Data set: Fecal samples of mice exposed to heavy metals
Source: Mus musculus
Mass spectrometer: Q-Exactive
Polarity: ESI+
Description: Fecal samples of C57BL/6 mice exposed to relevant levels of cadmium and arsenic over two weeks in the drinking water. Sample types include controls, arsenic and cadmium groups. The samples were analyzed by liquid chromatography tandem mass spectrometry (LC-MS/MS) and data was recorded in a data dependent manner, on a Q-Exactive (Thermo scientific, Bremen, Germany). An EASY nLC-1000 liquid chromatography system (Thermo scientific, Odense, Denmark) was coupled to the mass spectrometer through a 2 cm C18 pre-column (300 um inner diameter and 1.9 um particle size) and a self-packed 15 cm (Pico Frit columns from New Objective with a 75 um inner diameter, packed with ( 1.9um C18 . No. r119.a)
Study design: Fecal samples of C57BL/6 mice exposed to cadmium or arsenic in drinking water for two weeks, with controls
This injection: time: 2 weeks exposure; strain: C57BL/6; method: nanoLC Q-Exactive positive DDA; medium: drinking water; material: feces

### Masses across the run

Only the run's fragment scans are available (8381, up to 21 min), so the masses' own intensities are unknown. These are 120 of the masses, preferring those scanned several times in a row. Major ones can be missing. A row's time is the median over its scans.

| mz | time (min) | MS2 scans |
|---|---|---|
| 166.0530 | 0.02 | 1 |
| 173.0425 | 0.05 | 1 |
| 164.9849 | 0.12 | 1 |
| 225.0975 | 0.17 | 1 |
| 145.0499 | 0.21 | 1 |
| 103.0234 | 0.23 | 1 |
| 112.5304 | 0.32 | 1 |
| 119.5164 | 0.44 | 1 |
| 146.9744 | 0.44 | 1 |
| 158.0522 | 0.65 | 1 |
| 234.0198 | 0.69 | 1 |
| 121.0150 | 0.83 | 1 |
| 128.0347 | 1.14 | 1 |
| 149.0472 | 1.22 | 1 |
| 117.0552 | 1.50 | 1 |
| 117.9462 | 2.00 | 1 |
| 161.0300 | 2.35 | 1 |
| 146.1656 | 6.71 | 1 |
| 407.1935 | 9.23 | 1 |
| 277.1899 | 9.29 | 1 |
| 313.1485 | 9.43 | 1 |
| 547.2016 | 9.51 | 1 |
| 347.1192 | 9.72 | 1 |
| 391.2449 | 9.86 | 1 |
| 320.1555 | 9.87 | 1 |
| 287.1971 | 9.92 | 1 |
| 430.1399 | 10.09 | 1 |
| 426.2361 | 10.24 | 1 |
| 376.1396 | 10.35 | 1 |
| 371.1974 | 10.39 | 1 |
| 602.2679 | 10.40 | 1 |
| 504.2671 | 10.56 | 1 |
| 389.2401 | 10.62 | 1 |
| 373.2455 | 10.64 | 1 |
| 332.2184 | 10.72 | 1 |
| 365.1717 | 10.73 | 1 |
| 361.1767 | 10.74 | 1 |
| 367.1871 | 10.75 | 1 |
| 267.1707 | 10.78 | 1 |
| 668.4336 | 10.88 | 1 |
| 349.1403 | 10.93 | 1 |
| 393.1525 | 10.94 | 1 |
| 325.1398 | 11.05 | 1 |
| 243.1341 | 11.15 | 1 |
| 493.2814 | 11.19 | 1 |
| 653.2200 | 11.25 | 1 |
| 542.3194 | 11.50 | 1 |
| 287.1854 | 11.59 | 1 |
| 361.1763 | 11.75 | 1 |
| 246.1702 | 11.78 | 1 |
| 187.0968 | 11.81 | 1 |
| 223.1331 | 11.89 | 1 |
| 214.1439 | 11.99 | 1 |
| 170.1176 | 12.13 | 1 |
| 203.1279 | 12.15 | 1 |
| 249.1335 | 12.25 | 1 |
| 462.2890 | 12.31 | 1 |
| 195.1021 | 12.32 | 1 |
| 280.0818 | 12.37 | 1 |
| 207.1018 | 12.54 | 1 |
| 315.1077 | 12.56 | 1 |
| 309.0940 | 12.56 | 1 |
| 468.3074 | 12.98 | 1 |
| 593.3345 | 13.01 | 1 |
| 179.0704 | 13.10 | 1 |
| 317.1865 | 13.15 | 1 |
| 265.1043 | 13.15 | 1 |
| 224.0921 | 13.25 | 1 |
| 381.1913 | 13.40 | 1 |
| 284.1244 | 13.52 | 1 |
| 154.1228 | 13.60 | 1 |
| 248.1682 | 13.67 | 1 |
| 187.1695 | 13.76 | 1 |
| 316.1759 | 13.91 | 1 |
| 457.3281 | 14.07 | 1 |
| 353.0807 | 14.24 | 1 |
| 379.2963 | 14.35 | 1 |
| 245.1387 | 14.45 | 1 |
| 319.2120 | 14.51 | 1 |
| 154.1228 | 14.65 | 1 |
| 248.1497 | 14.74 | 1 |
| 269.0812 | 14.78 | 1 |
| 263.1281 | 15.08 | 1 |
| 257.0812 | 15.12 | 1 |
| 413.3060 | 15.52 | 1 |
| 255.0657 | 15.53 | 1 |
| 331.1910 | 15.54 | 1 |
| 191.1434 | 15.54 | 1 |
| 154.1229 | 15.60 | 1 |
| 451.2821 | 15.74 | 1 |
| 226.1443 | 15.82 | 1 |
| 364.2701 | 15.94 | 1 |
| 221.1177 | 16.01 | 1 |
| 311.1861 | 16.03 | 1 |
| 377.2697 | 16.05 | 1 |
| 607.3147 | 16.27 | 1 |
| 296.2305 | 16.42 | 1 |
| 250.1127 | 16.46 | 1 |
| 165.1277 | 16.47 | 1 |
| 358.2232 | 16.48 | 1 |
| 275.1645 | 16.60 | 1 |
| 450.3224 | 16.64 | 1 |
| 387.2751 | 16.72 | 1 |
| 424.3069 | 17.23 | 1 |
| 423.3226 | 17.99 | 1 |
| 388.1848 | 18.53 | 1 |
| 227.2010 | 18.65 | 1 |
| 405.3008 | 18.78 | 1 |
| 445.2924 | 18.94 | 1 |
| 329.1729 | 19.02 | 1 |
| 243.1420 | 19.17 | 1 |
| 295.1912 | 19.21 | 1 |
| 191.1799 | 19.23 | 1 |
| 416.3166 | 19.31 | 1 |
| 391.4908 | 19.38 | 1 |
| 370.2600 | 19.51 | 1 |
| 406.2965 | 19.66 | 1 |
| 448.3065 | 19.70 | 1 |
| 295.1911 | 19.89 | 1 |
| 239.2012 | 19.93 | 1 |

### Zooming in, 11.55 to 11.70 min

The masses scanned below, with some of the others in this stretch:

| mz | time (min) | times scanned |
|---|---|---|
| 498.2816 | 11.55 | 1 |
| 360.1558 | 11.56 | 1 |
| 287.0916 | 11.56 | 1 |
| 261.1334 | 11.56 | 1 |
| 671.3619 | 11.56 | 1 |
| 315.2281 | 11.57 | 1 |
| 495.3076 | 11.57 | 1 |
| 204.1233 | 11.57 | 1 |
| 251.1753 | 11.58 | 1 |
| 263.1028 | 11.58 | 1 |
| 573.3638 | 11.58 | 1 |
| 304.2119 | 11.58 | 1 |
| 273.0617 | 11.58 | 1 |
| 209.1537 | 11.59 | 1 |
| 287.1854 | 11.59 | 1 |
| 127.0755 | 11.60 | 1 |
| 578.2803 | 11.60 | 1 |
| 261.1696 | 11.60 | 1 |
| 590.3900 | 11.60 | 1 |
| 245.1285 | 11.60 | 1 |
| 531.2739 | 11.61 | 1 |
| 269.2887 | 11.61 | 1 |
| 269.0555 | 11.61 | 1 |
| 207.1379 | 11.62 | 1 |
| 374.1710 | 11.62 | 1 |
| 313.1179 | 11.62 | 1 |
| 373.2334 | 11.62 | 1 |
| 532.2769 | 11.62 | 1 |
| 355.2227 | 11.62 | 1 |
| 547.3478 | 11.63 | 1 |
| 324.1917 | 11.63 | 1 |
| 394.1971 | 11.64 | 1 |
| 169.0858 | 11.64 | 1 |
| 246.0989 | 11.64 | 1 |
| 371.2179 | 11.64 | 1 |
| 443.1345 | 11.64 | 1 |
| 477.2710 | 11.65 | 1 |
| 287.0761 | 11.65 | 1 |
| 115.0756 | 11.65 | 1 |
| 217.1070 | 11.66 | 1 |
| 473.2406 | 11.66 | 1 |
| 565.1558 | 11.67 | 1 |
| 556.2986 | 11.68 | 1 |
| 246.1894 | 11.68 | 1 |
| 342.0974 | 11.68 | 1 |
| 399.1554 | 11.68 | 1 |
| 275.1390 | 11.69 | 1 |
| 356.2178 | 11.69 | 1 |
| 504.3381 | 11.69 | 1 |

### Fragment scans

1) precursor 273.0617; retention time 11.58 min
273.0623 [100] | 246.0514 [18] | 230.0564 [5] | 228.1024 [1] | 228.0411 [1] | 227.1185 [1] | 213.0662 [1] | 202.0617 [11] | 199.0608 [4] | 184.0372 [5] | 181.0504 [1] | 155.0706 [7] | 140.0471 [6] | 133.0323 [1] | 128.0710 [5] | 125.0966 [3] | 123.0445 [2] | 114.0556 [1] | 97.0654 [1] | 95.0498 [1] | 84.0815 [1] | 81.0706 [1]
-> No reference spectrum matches. No confident formula. Precursor loses HCN to 246.0514, HNCO to 230.0564, C2H2O3 to 199.0608. Low-mass fragments fit 123.0445 C7H7O2+, 114.0556 C5H8NO2+, 97.0654 C6H9O+, 95.0498 C6H7O+, 81.0706 C6H9+.

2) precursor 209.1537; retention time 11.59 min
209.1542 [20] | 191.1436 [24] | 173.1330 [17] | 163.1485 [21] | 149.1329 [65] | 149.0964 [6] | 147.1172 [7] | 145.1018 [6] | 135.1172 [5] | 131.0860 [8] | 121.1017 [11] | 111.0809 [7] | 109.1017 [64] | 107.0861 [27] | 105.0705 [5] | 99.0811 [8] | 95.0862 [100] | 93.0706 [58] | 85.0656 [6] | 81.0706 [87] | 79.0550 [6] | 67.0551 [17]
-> Composition C13H21O2+; not identified further.
Assigned peaks: m/z 209.1542 C13H21O2+ precursor | m/z 191.1436 C13H19O+ (loss of H2O) | m/z 173.1330 C13H17+ (loss of 2 H2O) | m/z 163.1485 C12H19+ (loss of CH2O2) | m/z 149.1329 C11H17+ (loss of C2H4O2) | m/z 149.0964 C10H13O+ (loss of C3H8O) | m/z 147.1172 C11H15+ (loss of C2H6O2) | m/z 145.1018 C11H13+ | m/z 135.1172 C10H15+ (loss of C3H6O2) | m/z 131.0860 C10H11+ | m/z 121.1017 C9H13+ (loss of C4H8O2) | m/z 111.0809 C7H11O+ (loss of C6H10O) | m/z 109.1017 C8H13+ | m/z 107.0861 C8H11+ | m/z 105.0705 C8H9+ | m/z 99.0811 C6H11O+ | m/z 95.0862 C7H11+ | m/z 93.0706 C7H9+ | m/z 85.0656 C5H9O+ | m/z 81.0706 C6H9+ | m/z 79.0550 C6H7+ | m/z 67.0551 C5H7+

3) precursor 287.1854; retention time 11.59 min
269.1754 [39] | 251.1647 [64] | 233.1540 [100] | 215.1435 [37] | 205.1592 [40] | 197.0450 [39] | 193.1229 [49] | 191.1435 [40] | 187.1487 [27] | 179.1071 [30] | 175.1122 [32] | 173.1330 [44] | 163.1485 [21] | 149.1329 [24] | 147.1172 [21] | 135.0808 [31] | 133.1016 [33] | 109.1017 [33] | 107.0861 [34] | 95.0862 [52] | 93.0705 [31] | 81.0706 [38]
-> Ion C15H27O5+, likely [M+H]+ of C15H26O5; structure open.
Assigned peaks: m/z 269.1754 C15H25O4+ (loss of H2O) | m/z 251.1647 C15H23O3+ (loss of 2 H2O) | m/z 233.1540 C15H21O2+ (loss of 3 H2O) | m/z 215.1435 C15H19O+ | m/z 205.1592 C14H21O+ | m/z 193.1229 C12H17O2+ | m/z 191.1435 C13H19O+ | m/z 187.1487 C14H19+ | m/z 175.1122 C12H15O+ | m/z 173.1330 C13H17+ | m/z 163.1485 C12H19+ | m/z 149.1329 C11H17+ | m/z 147.1172 C11H15+ | m/z 135.0808 C9H11O+ | m/z 133.1016 C10H13+ | m/z 109.1017 C8H13+ | m/z 107.0861 C8H11+ | m/z 95.0862 C7H11+ | m/z 93.0705 C7H9+ | m/z 81.0706 C6H9+

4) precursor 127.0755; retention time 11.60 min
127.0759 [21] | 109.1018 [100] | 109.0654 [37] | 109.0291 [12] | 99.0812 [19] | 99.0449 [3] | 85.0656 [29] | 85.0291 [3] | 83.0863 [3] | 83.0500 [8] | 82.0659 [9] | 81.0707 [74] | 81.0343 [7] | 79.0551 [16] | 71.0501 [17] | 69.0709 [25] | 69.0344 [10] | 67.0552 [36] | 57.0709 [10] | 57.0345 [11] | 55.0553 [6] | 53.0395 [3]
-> Ion C7H11O2+, likely [M+H]+ of C7H10O2; structure open.
Assigned peaks: m/z 127.0759 C7H11O2+ precursor | m/z 109.0654 C7H9O+ (loss of H2O) | m/z 99.0812 C6H11O+ (loss of CO) | m/z 85.0656 C5H9O+ (loss of C2H2O) | m/z 83.0500 C5H7O+ (loss of C2H4O) | m/z 81.0707 C6H9+ (loss of CH2O2) | m/z 81.0343 C5H5O+ (loss of C2H6O) | m/z 79.0551 C6H7+ (loss of CH4O2) | m/z 71.0501 C4H7O+ (loss of C3H4O) | m/z 69.0709 C5H9+ (loss of C2H2O2) | m/z 69.0344 C4H5O+ (loss of C3H6O) | m/z 67.0552 C5H7+ (loss of C2H4O2) | m/z 57.0709 C4H9+ (loss of C3H2O2) | m/z 57.0345 C3H5O+ (loss of C4H6O) | m/z 55.0553 C4H7+ (loss of C3H4O2)

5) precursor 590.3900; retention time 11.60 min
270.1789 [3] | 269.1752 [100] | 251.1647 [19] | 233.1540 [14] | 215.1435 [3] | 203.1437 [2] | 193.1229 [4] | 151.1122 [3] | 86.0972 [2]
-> Ion formula probably C30H56NO10+. This ion alone may not settle the call.
Assigned peaks: m/z 269.1752 C15H25O4+ | m/z 251.1647 C15H23O3+ | m/z 233.1540 C15H21O2+

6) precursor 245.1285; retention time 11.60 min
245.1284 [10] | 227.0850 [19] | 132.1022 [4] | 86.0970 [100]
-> [M+H]+ of C14H16N2O2; a weak lead is cyclo(L-Phe-D-Pro), O=C1NC(Cc2ccccc2)C(=O)N2CCCC12 or something close to it.
Assigned peaks: m/z 245.1284 C14H17N2O2+ precursor | m/z 86.0970 C5H12N+
Chance of each structure for C14H16N2O2 [M+H]+: cyclo(L-Phe-D-Pro), O=C1NC(Cc2ccccc2)C(=O)N2CCCC12: 0.32 | not listed: 0.68

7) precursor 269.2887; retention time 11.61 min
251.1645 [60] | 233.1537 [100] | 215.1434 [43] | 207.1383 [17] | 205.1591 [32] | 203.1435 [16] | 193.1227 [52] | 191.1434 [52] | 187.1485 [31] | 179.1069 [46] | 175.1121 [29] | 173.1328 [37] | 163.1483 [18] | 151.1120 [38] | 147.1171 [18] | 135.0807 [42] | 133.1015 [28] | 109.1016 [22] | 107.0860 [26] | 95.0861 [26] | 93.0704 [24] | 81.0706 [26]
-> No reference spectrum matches. No confident formula.

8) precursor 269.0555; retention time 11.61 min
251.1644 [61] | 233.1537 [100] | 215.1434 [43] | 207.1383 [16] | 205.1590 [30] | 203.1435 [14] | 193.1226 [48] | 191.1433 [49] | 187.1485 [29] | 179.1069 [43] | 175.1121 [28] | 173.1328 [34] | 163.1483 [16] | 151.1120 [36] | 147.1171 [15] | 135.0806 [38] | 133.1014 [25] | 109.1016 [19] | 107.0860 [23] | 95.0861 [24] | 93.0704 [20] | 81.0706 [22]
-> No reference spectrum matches. No confident formula.

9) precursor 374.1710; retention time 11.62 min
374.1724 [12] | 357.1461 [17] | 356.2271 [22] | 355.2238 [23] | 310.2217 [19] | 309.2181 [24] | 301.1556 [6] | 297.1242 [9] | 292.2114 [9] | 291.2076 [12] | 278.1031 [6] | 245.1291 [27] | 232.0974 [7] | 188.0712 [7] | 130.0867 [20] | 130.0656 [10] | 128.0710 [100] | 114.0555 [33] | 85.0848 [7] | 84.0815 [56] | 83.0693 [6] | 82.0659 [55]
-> Ion C19H24N3O5+, likely [M+H]+ of C19H23N3O5; structure open.
Assigned peaks: m/z 374.1724 C19H24N3O5+ precursor | m/z 357.1461 C19H21N2O5+ (loss of NH3) | m/z 301.1556 C17H21N2O3+ (loss of C2H3NO2) | m/z 297.1242 C17H17N2O3+ (loss of C2H7NO2) | m/z 278.1031 C14H16NO5+ (loss of C5H8N2) | m/z 245.1291 C14H17N2O2+ | m/z 232.0974 C13H14NO3+ | m/z 188.0712 C11H10NO2+ | m/z 130.0867 C6H12NO2+ | m/z 130.0656 C9H8N+ | m/z 128.0710 C6H10NO2+ | m/z 114.0555 C5H8NO2+ | m/z 84.0815 C5H10N+ | m/z 82.0659 C5H8N+

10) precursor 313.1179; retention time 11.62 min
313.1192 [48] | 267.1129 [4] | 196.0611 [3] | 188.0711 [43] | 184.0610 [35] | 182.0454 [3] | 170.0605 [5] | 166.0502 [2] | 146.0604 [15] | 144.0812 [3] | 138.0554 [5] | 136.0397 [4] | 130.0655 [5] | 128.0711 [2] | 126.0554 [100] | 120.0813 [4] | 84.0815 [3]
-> [M+H]+ of C17H16N2O4; a weak lead is Calipyridone C, Cc1cc(O)cc(=O)n1C(Cc1c[nH]c2ccccc12)C(=O)O or something close to it.
Assigned peaks: m/z 313.1192 C17H17N2O4+ precursor | m/z 188.0711 C11H10NO2+ | m/z 184.0610 C8H10NO4+ | m/z 170.0605 C11H8NO+ | m/z 146.0604 C9H8NO+ | m/z 138.0554 C7H8NO2+ | m/z 136.0397 C7H6NO2+ | m/z 130.0655 C9H8N+ | m/z 126.0554 C6H8NO2+ | m/z 120.0813 C8H10N+
Chance of each structure for C17H16N2O4 [M+H]+: Calipyridone C, Cc1cc(O)cc(=O)n1C(Cc1c[nH]c2ccccc12)C(=O)O: 0.32 | 2-(2,6-dihydroxyanilino)-3-(1H-indol-3-yl)propanoic acid, O=C(O)C(Cc1c[nH]c2ccccc12)Nc1c(O)cccc1O: 0.03 | not listed: 0.65

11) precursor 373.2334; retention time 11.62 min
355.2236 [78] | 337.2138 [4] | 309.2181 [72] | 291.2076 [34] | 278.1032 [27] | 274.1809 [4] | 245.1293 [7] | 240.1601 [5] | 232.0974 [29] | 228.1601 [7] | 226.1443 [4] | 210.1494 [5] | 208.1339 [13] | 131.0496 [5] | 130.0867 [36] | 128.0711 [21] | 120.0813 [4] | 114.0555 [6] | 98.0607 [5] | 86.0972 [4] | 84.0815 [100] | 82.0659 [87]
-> Ion C18H33N2O6+, likely [M+H]+ of C18H32N2O6; structure open.
Assigned peaks: m/z 355.2236 C18H31N2O5+ (loss of H2O) | m/z 337.2138 C18H29N2O4+ (loss of 2 H2O) | m/z 309.2181 C17H29N2O3+ (loss of CH2O2 + H2O) | m/z 291.2076 C17H27N2O2+ | m/z 240.1601 C13H22NO3+ | m/z 228.1601 C12H22NO3+ | m/z 226.1443 C12H20NO3+ | m/z 210.1494 C12H20NO2+ | m/z 208.1339 C12H18NO2+ | m/z 131.0496 C9H7O+ | m/z 130.0867 C6H12NO2+ | m/z 128.0711 C6H10NO2+ | m/z 120.0813 C8H10N+ | m/z 114.0555 C5H8NO2+ | m/z 98.0607 C5H8NO+ | m/z 84.0815 C5H10N+ | m/z 82.0659 C5H8N+

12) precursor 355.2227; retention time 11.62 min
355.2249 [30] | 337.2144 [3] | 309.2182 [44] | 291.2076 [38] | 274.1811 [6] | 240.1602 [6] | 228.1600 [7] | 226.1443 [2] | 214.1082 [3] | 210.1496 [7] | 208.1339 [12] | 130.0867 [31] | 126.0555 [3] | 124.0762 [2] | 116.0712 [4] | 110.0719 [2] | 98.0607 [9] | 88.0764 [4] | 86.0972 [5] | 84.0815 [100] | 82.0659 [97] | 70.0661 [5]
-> Elutes with scan 11, and the two masses fit one molecule, C18H32N2O6, as [M+H]+ there and [M+H-H2O]+ here. The ion is then C18H31N2O5+.
Assigned peaks: m/z 355.2249 C18H31N2O5+ precursor | m/z 309.2182 C17H29N2O3+ (loss of CH2O2) | m/z 291.2076 C17H27N2O2+ (loss of CH2O2 + H2O) | m/z 274.1811 C17H24NO2+ | m/z 240.1602 C13H22NO3+ | m/z 228.1600 C12H22NO3+ | m/z 210.1496 C12H20NO2+ | m/z 208.1339 C12H18NO2+ | m/z 130.0867 C6H12NO2+ | m/z 116.0712 C5H10NO2+ | m/z 98.0607 C5H8NO+ | m/z 86.0972 C5H12N+ | m/z 84.0815 C5H10N+ | m/z 82.0659 C5H8N+ | m/z 70.0661 C4H8N+

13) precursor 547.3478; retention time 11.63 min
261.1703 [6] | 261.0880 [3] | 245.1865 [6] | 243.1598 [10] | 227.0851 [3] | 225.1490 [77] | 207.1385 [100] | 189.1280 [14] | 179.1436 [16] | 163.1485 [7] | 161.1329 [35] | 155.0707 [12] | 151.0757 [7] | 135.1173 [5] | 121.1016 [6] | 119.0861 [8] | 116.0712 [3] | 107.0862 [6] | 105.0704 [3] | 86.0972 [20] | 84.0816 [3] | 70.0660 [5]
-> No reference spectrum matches. No confident formula. Low-mass fragments fit 163.1485 C12H19+, 161.1329 C12H17+, 135.1173 C10H15+, 121.1016 C9H13+, 119.0861 C9H11+, 107.0862 C8H11+, 86.0972 C5H12N+, 70.0660 C4H8N+.

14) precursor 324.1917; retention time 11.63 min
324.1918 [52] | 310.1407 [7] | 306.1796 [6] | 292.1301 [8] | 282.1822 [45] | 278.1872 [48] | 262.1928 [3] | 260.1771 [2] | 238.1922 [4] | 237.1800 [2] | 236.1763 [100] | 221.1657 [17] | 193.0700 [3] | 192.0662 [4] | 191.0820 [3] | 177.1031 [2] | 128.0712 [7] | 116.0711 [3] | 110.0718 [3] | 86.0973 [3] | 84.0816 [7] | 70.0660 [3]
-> Ion C16H26N3O4+, likely [M+H]+ of C16H25N3O4; structure open. This scan alone may not settle the call.
Assigned peaks: m/z 324.1918 C16H26N3O4+ precursor | m/z 282.1822 C14H24N3O3+ (loss of C2H2O) | m/z 278.1872 C15H24N3O2+ (loss of CH2O2) | m/z 236.1763 C13H22N3O+ (loss of C3H4O3) | m/z 221.1657 C13H21N2O+ | m/z 128.0712 C6H10NO2+ | m/z 84.0816 C5H10N+

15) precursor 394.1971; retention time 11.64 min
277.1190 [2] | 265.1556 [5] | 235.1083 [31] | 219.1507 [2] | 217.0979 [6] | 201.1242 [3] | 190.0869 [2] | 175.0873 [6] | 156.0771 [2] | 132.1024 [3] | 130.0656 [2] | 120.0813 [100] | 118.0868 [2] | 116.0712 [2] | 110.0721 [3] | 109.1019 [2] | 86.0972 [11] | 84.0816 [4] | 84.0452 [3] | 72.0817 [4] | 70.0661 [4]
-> Ion C19H28N3O6+, likely [M+H]+ of C19H27N3O6; structure open.
Assigned peaks: m/z 265.1556 C14H21N2O3+ | m/z 235.1083 C12H15N2O3+ | m/z 217.0979 C12H13N2O2+ | m/z 175.0873 C10H11N2O+ | m/z 120.0813 C8H10N+ | m/z 86.0972 C5H12N+ | m/z 72.0817 C4H10N+

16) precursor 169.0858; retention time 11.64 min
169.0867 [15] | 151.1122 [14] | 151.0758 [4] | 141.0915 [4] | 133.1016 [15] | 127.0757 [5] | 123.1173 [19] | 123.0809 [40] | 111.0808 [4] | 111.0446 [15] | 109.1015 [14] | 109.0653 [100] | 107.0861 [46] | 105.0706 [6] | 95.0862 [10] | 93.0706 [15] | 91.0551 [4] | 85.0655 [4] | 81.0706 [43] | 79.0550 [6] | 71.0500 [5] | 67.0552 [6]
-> Composition C9H13O3+; not identified further. May be an in-source fragment.
Assigned peaks: m/z 169.0867 C9H13O3+ precursor | m/z 151.0758 C9H11O2+ (loss of H2O) | m/z 141.0915 C8H13O2+ (loss of CO) | m/z 127.0757 C7H11O2+ (loss of C2H2O) | m/z 123.0809 C8H11O+ (loss of CH2O2) | m/z 111.0446 C6H7O2+ (loss of C3H6O) | m/z 109.0653 C7H9O+ (loss of C2H4O2) | m/z 107.0861 C8H11+ (loss of CH2O3) | m/z 105.0706 C8H9+ (loss of CH2O2 + H2O) | m/z 95.0862 C7H11+ (loss of C2H2O3) | m/z 93.0706 C7H9+ (loss of C2H4O3) | m/z 81.0706 C6H9+ (loss of C3H4O3) | m/z 79.0550 C6H7+ (loss of C3H6O3) | m/z 71.0500 C4H7O+ (loss of C5H6O2) | m/z 67.0552 C5H7+

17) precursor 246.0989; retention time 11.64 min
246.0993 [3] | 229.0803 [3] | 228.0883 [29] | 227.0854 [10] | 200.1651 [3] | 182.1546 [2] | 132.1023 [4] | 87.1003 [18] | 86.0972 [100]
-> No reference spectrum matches. Ranked ion formulas (unconfirmed): C11H20NOS2+ 0.11. Precursor loses H2O to 228.0883. Low-mass fragments fit 86.0972 C5H12N+.

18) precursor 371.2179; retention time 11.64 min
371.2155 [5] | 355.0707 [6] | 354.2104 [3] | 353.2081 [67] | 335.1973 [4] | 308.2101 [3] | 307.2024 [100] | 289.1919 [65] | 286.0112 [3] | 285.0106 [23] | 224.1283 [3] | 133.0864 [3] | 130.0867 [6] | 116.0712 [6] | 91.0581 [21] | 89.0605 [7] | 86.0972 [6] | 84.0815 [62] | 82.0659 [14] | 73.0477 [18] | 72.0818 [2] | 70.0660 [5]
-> Composition C18H31N2O6+; not identified further.
Assigned peaks: m/z 371.2155 C18H31N2O6+ precursor | m/z 353.2081 C18H29N2O5+ (loss of H2O) | m/z 307.2024 C17H27N2O3+ (loss of CH2O2 + H2O) | m/z 289.1919 C17H25N2O2+ | m/z 130.0867 C6H12NO2+ | m/z 116.0712 C5H10NO2+ | m/z 89.0605 C4H9O2+ | m/z 86.0972 C5H12N+ | m/z 84.0815 C5H10N+ | m/z 82.0659 C5H8N+ | m/z 70.0660 C4H8N+

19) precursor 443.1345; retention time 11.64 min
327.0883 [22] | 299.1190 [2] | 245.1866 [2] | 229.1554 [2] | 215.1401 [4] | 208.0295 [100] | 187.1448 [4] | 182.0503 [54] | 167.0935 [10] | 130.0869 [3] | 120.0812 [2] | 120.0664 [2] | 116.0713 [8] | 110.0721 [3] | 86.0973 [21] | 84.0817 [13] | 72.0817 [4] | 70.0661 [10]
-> Ion C16H23N6O7S+, likely [M+H]+ of C16H22N6O7S; structure open. Likely class: Purine nucleosides.
Assigned peaks: m/z 327.0883 C11H15N6O4S+ | m/z 187.1448 C9H19N2O2+ | m/z 182.0503 C6H8N5S+ | m/z 167.0935 C7H11N4O+ | m/z 116.0713 C5H10NO2+ | m/z 86.0973 C5H12N+ | m/z 84.0817 C5H10N+ | m/z 72.0817 C4H10N+ | m/z 70.0661 C4H8N+
Chance of each structure for C16H22N6O7S [M+H]+: CSc1nc(NC(=O)NC(C(=O)O)C(C)O)c2ncn(C3CC(O)C(CO)O3)c2n1 (in silico): 0.22 | not listed: 0.78

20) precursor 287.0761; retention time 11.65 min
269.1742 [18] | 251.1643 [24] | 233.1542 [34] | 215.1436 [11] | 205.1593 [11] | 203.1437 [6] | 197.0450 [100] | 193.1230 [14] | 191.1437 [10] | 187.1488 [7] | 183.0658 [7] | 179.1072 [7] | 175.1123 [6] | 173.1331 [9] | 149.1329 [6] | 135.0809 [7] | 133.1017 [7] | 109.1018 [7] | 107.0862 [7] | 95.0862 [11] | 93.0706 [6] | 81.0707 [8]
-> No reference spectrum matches. No confident formula. Low-mass fragments fit 133.1017 C10H13+, 107.0862 C8H11+, 95.0862 C7H11+, 93.0706 C7H9+, 81.0707 C6H9+.

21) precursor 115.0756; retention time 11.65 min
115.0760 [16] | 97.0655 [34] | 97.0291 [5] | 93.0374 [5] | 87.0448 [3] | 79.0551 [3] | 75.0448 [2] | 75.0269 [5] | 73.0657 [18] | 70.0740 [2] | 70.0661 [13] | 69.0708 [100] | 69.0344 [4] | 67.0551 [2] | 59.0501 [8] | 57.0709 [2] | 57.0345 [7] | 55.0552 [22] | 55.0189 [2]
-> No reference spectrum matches. No confident formula. Precursor loses H2O to 97.0655, C2H2O to 73.0657, CH2O2 to 69.0708, C2H4O2 to 55.0552. Low-mass fragments fit 97.0655 C6H9O+, 73.0657 C4H9O+, 70.0661 C4H8N+, 69.0708 C5H9+, 59.0501 C3H7O+.

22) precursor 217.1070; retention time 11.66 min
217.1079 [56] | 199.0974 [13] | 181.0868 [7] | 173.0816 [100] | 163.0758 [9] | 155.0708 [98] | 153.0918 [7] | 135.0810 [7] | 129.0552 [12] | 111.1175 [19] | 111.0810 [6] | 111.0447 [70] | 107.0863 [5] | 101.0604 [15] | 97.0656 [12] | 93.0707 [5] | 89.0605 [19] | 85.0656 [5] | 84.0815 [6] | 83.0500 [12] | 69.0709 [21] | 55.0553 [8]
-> Tentatively Lactone G (AA-DEG), O=C1CCCCC(=O)OCCOCCO1 (C10H16O5, [M+H]+).
Assigned peaks: m/z 217.1079 C10H17O5+ precursor | m/z 199.0974 C10H15O4+ (loss of H2O) | m/z 181.0868 C10H13O3+ (loss of 2 H2O) | m/z 173.0816 C8H13O4+ (loss of C2H4O) | m/z 163.0758 C10H11O2+ (loss of 3 H2O) | m/z 155.0708 C8H11O3+ (loss of C2H6O2) | m/z 153.0918 C9H13O2+ (loss of CH2O2 + H2O) | m/z 135.0810 C9H11O+ | m/z 129.0552 C6H9O3+ (loss of C4H8O2) | m/z 111.1175 C8H15+ | m/z 111.0810 C7H11O+ | m/z 111.0447 C6H7O2+ | m/z 107.0863 C8H11+ | m/z 101.0604 C5H9O2+ | m/z 97.0656 C6H9O+ | m/z 93.0707 C7H9+ | m/z 89.0605 C4H9O2+ | m/z 85.0656 C5H9O+ | m/z 83.0500 C5H7O+ | m/z 69.0709 C5H9+ | m/z 55.0553 C4H7+
Chance of each structure: Lactone G (AA-DEG), O=C1CCCCC(=O)OCCOCCO1 as [M+H]+: 0.64 | bis(2-hydroxyethyl) hexanedioate, O=C(CCCCC(=O)OCCO)OCCO as [M+H-H2O]+: 0.07 | 6-[2-(2-hydroxyethoxy)ethoxy]-6-oxohexanoic acid, O=C(O)CCCCC(=O)OCCOCCO as [M+H-H2O]+: 0.06 | not listed: 0.23

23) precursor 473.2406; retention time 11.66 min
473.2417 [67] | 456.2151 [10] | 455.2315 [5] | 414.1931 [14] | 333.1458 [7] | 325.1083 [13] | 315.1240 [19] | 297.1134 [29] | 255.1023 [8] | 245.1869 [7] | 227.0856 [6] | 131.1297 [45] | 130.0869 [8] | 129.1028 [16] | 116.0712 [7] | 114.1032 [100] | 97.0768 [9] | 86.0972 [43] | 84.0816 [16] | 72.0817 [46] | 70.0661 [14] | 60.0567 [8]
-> Ion C24H33N4O6+, likely [M+H]+ of C24H32N4O6; structure open. This scan alone may not settle the call.
Assigned peaks: m/z 473.2417 C24H33N4O6+ precursor | m/z 456.2151 C24H30N3O6+ (loss of NH3) | m/z 455.2315 C24H31N4O5+ (loss of H2O) | m/z 414.1931 C23H28NO6+ (loss of CH5N3) | m/z 333.1458 C17H21N2O5+ | m/z 325.1083 C19H17O5+ | m/z 315.1240 C18H19O5+ | m/z 297.1134 C18H17O4+ | m/z 255.1023 C16H15O3+ | m/z 245.1869 C12H25N2O3+ | m/z 131.1297 C5H15N4+ | m/z 130.0869 C6H12NO2+ | m/z 129.1028 C6H13N2O+ | m/z 116.0712 C5H10NO2+ | m/z 114.1032 C5H12N3+ | m/z 97.0768 C5H9N2+ | m/z 86.0972 C5H12N+ | m/z 84.0816 C5H10N+ | m/z 72.0817 C4H10N+ | m/z 70.0661 C4H8N+

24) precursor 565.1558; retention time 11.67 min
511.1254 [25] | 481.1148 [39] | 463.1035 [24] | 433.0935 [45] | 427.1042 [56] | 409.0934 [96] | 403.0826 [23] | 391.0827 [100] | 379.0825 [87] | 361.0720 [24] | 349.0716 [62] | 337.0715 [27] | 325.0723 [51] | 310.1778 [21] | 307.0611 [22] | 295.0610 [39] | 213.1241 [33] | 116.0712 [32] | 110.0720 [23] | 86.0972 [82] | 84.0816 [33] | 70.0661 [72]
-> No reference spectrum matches. No confident formula. Precursor loses 3 H2O to 511.1254. Low-mass fragments fit 116.0712 C5H10NO2+, 110.0720 C5H8N3+, 86.0972 C5H12N+, 84.0816 C5H10N+, 70.0661 C4H8N+.

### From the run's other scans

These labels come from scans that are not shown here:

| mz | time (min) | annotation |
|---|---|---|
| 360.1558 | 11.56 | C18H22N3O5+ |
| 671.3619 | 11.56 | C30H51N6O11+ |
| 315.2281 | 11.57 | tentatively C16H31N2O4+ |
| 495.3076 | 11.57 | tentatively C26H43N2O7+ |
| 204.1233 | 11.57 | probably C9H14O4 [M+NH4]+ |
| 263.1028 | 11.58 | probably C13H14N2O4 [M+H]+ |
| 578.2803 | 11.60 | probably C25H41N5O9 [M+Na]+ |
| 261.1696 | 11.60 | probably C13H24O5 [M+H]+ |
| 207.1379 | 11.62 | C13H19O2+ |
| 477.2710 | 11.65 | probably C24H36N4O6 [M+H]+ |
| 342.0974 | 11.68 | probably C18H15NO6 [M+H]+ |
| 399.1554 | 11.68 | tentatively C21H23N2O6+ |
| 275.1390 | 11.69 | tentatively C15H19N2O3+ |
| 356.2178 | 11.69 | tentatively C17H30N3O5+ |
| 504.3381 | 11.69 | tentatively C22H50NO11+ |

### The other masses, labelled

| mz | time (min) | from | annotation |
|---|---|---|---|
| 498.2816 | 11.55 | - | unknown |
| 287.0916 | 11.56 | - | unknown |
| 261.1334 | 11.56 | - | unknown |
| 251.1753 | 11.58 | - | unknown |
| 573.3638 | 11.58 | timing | probably [2M+H]+ of the molecule that gives 287.1854 (C15H26O5) |
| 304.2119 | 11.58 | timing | probably [M+NH4]+ of the molecule that gives 287.1854 (C15H26O5) |
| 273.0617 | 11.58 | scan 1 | unknown |
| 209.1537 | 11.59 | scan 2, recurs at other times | C13H21O2+ (perhaps background, or a peak's tail) |
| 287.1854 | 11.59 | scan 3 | probably C15H26O5 [M+H]+ |
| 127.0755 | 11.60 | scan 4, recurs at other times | probably C7H10O2 [M+H]+ (perhaps background, or a peak's tail) |
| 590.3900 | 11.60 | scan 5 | tentatively C30H56NO10+ |
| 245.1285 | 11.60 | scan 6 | tentatively cyclo(L-Phe-D-Pro) or an isomer, C14H16N2O2 [M+H]+ |
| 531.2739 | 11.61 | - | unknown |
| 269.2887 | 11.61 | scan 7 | unknown |
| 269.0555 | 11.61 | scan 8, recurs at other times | unknown (perhaps background, or a peak's tail) |
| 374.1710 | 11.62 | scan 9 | probably C19H23N3O5 [M+H]+ |
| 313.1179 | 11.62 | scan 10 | tentatively Calipyridone C or an isomer, C17H16N2O4 [M+H]+ |
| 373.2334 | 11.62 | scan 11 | probably C18H32N2O6 [M+H]+ |
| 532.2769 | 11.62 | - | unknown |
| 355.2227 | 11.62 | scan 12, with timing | probably [M+H-H2O]+ of the molecule that gives 373.2334 (C18H32N2O6) |
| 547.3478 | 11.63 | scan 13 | unknown |
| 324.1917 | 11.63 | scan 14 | probably C16H25N3O4 [M+H]+ |
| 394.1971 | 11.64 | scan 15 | probably C19H27N3O6 [M+H]+ |
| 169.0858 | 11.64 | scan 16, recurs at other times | C9H13O3+ (perhaps background, or a peak's tail) |
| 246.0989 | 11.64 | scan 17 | unknown |
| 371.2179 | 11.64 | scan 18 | C18H31N2O6+ |
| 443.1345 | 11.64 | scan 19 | probably C16H22N6O7S [M+H]+ |
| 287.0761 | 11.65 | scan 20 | unknown |
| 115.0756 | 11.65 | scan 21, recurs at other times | unknown (perhaps background, or a peak's tail) |
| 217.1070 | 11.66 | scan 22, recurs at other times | tentatively Lactone G (AA-DEG), C10H16O5 [M+H]+, usually a lab contaminant (perhaps background, or a peak's tail) |
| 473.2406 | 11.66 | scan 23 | probably C24H32N4O6 [M+H]+ |
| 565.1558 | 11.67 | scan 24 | unknown |
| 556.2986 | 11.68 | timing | probably [M+H]+ of the molecule that gives 578.2803 (C25H41N5O9) |
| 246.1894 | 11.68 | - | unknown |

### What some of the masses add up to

- At 11.59 min, 3 masses probably come from one molecule, C15H26O5: 287.1854 [M+H]+, 304.2119 [M+NH4]+ and 573.3638 [2M+H]+.
- At 11.60 min, 2 masses probably come from one molecule, C25H41N5O9: 578.2803 [M+Na]+ and 556.2986 [M+H]+.
- At 11.62 min, 2 masses probably come from one molecule, C18H32N2O6: 373.2334 [M+H]+ and 355.2227 [M+H-H2O]+.